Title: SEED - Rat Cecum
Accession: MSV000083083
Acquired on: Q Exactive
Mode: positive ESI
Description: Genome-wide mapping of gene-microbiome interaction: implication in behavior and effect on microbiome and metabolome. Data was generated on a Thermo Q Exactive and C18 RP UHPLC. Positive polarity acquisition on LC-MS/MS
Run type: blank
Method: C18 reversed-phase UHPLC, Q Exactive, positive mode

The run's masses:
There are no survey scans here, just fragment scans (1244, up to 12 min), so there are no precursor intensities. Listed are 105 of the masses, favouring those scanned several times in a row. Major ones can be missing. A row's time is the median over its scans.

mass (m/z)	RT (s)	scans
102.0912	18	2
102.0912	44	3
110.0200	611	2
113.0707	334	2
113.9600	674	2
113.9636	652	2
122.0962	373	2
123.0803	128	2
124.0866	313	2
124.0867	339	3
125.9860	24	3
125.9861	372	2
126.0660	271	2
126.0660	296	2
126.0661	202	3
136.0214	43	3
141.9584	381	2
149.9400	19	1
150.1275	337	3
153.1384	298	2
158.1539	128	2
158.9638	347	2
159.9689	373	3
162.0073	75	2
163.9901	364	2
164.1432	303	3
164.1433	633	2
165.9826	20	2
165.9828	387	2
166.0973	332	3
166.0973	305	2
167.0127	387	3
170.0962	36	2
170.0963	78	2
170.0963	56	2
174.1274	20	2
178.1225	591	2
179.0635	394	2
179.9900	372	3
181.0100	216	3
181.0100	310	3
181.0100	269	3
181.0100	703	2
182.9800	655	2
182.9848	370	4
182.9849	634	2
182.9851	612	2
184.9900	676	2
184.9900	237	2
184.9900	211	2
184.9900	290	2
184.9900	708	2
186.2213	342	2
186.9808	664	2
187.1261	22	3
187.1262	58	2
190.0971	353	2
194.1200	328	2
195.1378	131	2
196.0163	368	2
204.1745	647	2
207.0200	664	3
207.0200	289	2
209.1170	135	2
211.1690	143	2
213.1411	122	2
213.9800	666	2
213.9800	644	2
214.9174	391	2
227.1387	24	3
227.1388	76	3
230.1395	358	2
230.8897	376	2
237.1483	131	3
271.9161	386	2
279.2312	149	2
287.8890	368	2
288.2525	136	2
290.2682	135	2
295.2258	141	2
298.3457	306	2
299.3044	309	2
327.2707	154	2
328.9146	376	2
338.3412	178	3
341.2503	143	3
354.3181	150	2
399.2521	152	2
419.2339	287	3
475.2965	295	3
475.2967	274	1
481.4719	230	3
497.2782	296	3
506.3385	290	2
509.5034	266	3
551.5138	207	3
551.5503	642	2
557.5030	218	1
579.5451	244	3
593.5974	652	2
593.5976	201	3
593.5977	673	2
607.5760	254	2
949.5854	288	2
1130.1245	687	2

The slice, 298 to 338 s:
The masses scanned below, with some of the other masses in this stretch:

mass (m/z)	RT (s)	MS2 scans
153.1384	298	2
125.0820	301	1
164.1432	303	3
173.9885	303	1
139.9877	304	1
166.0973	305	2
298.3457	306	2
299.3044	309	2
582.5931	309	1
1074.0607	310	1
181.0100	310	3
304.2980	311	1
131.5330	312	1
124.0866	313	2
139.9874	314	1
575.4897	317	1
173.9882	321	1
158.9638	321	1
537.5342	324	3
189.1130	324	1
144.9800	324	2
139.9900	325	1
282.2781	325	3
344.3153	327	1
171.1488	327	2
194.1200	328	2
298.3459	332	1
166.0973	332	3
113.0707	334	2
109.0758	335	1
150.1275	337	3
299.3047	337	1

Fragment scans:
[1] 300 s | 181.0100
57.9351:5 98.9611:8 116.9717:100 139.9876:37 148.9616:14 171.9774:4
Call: Reads as inorganic or metal-containing ion. Confidence 0.80.

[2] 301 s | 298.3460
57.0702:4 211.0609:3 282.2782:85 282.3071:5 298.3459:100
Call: Best ion formula, uncertain: C20H44N+.

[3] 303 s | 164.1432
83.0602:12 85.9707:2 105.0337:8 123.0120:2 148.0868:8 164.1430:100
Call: Best ion formula, uncertain: C11H18N+.

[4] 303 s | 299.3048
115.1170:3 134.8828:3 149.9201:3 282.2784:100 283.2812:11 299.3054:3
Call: Likely N-(4-aminobutyl)tetradecanamide, CCCCCCCCCCCCCC(=O)NCCCCN or a close isomer (C18H38N2O, [M+H]+). Confidence 0.81.
Fragment ions: 282.2784 C18H36NO+ (loss of NH3); 299.3054 C18H39N2O+ precursor
Chance of each structure for C18H38N2O [M+H]+: N-(4-aminobutyl)tetradecanamide, CCCCCCCCCCCCCC(=O)NCCCCN: 0.40; N-(2-aminoethyl)hexadecanamide, CCCCCCCCCCCCCCCC(=O)NCCN: 0.05; other: 0.55

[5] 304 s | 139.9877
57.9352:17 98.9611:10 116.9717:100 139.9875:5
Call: Reads as inorganic or metal-containing ion. Confidence 0.80.

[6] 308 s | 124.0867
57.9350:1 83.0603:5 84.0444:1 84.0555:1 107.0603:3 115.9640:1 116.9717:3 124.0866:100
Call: The ion is C6H10N3+. Confidence 1.00. Likely class: Diazines.
Fragment ions: 83.0603 C4H7N2+ (loss of C2H3N); 84.0555 C3H6N3+ (loss of C3H4); 107.0603 C6H7N2+ (loss of NH3); 124.0866 C6H10N3+ precursor

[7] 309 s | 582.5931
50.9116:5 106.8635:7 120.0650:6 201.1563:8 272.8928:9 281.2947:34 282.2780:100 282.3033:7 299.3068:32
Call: [M+NH4]+ of C36H72N2O2; a weak lead is N-[2-(hexadecanoylamino)ethyl]octadecanamide, CCCCCCCCCCCCCCCCCC(=O)NCCNC(=O)CCCCCCCCCCCCCCC or something close to it. Confidence 0.62.
Fragment ions: 281.2947 C18H37N2+; 282.2780 C18H36NO+

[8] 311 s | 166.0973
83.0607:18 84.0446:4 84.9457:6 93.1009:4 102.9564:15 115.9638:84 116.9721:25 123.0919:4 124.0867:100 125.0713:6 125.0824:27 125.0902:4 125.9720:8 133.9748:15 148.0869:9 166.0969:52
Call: C8H12N3O+; most likely C8H11N3O as [M+H]+. No structure assigned. This scan alone may not settle the call. Confidence 0.84.
Fragment ions: 83.0607 C4H7N2+ (loss of C4H5NO); 123.0919 C7H11N2+ (loss of HNCO); 124.0867 C6H10N3+ (loss of C2H2O); 125.0713 C6H9N2O+ (loss of C2H3N); 148.0869 C8H10N3+ (loss of H2O); 166.0969 C8H12N3O+ precursor
Chance of each structure for C8H11N3O [M+H]+: N-(4,6-dimethylpyrimidin-2-yl)acetamide, CC(=O)Nc1nc(C)cc(C)n1: 0.06; N-(2,6-dimethylpyrimidin-4-yl)acetamide, CC(=O)Nc1cc(C)nc(C)n1 (in silico): 0.03; 1-(4,6-dimethyl-1,3,5-triazin-2-yl)propan-2-one, CC(=O)Cc1nc(C)nc(C)n1: 0.03; other: 0.88

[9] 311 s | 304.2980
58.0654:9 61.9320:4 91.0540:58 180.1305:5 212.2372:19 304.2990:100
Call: [M]+ of C21H38N; a weak lead is Benzododecinium, CCCCCCCCCCCC[N+](C)(C)Cc1ccccc1 or something close to it. Confidence 0.60.
Fragment ions: 58.0654 C3H8N+; 91.0540 C7H7+; 212.2372 C14H30N+ (loss of C7H8); 304.2990 C21H38N+ precursor

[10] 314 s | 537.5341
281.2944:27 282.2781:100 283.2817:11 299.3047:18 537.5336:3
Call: C34H69N2O2+; most likely C34H68N2O2 as [M+H]+. No structure assigned. Confidence 1.00.
Fragment ions: 281.2944 C18H37N2+; 282.2781 C18H36NO+; 299.3047 C18H39N2O+; 537.5336 C34H69N2O2+ precursor
Chance of each structure for C34H68N2O2 [M+H]+: N-[2-(hexadecanoylamino)ethyl]hexadecanamide, CCCCCCCCCCCCCCCC(=O)NCCNC(=O)CCCCCCCCCCCCCCC: 0.58; other: 0.42

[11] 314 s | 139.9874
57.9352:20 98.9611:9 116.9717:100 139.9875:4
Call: Reads as inorganic or metal-containing ion. Confidence 0.80.

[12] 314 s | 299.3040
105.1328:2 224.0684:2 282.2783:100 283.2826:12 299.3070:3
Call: C18H39N2O+; most likely C18H38N2O as [M+H]+. No structure assigned. Confidence 0.81.
Fragment ions: 282.2783 C18H36NO+ (loss of NH3); 299.3070 C18H39N2O+ precursor
Chance of each structure for C18H38N2O [M+H]+: N-(2-aminoethyl)hexadecanamide, CCCCCCCCCCCCCCCC(=O)NCCN: 0.25; N-(4-aminobutyl)tetradecanamide, CCCCCCCCCCCCCC(=O)NCCCCN: 0.07; other: 0.68

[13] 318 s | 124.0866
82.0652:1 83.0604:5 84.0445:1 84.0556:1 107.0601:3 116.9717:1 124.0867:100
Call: The ion is C6H10N3+. Confidence 1.00. Likely class: Diazines.
Fragment ions: 82.0652 C5H8N+ (loss of CH2N2); 83.0604 C4H7N2+ (loss of C2H3N); 84.0556 C3H6N3+ (loss of C3H4); 107.0601 C6H7N2+ (loss of NH3); 124.0867 C6H10N3+ precursor

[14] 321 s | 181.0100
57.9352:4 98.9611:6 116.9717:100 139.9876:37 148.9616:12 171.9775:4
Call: Reads as inorganic or metal-containing ion. Confidence 0.80.

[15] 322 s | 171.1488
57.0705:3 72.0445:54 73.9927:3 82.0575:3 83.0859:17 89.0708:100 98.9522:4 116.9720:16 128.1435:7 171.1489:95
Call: Tentatively 3-Cyclohexyl-1,1-dimethylurea, CN(C)C(=O)NC1CCCCC1 (C9H18N2O, [M+H]+). Confidence 0.52.
Fragment ions: 72.0445 C3H6NO+ (loss of C6H13N); 83.0859 C6H11+ (loss of C3H8N2O); 89.0708 C3H9N2O+ (loss of C6H10); 128.1435 C8H18N+ (loss of HNCO); 171.1489 C9H19N2O+ precursor
Chance of each structure for C9H18N2O [M+H]+: 3-Cyclohexyl-1,1-dimethylurea, CN(C)C(=O)NC1CCCCC1: 0.52; other: 0.48

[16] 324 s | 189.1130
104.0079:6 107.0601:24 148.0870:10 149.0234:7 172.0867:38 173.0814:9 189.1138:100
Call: The ion is C10H13N4+. Confidence 1.00.
Fragment ions: 107.0601 C6H7N2+ (loss of C4H6N2); 148.0870 C8H10N3+ (loss of C2H3N); 172.0867 C10H10N3+ (loss of NH3); 173.0814 C9H9N4+ (loss of CH4); 189.1138 C10H13N4+ precursor

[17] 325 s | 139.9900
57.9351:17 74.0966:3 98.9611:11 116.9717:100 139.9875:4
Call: Reads as inorganic or metal-containing ion. Confidence 0.80.

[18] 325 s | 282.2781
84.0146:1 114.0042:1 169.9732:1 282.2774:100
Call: Best ion formula, uncertain: C18H36NO+.

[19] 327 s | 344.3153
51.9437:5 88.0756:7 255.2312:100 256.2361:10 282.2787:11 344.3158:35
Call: The ion is C20H42NO3+. Confidence 0.99.
Fragment ions: 88.0756 C4H10NO+; 255.2312 C16H31O2+ (loss of C4H11NO); 282.2787 C18H36NO+ (loss of C2H6O2); 344.3158 C20H42NO3+ precursor

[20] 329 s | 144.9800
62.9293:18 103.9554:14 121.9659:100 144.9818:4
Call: Reads as inorganic or metal-containing ion. This scan alone may not settle the call. Confidence 0.77.

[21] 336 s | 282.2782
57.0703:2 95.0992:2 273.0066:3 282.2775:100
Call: Best ion formula, uncertain: C18H36NO+.

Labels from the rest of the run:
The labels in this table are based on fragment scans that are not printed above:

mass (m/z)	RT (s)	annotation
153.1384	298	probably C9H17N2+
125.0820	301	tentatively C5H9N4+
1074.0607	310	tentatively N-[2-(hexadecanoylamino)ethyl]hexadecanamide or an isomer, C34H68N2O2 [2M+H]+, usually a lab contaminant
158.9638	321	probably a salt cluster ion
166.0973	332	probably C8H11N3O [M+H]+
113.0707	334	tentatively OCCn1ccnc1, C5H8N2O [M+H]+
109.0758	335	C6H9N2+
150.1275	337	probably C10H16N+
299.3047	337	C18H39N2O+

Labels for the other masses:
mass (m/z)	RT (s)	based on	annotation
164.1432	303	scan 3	tentatively C11H18N+
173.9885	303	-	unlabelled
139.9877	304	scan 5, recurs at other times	probably an inorganic or metal-containing ion (perhaps background, or a peak's tail)
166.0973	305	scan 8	probably C8H11N3O [M+H]+
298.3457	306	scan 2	tentatively C20H44N+
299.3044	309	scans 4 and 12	likely N-(4-aminobutyl)tetradecanamide or an isomer, C18H38N2O [M+H]+
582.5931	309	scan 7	tentatively N-[2-(hexadecanoylamino)ethyl]octadecanamide or an isomer, C36H72N2O2 [M+NH4]+, usually a lab contaminant
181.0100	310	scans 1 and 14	probably an inorganic or metal-containing ion
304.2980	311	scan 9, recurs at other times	tentatively Benzododecinium or an isomer, C21H38N [M]+, usually a lab contaminant (perhaps background, or a peak's tail)
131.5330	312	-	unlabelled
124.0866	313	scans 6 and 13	C6H10N3+
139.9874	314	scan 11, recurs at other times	probably an inorganic or metal-containing ion (perhaps background, or a peak's tail)
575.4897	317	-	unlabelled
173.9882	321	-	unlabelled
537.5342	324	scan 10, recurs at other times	probably C34H68N2O2 [M+H]+ (perhaps background, or a peak's tail)
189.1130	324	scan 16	C10H13N4+
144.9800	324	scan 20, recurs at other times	probably an inorganic or metal-containing ion (perhaps background, or a peak's tail)
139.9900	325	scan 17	probably an inorganic or metal-containing ion
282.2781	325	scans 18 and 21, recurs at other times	tentatively C18H36NO+ (perhaps background, or a peak's tail)
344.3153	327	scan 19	C20H42NO3+
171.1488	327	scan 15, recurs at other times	tentatively 3-Cyclohexyl-1,1-dimethylurea, C9H18N2O [M+H]+ (perhaps background, or a peak's tail)
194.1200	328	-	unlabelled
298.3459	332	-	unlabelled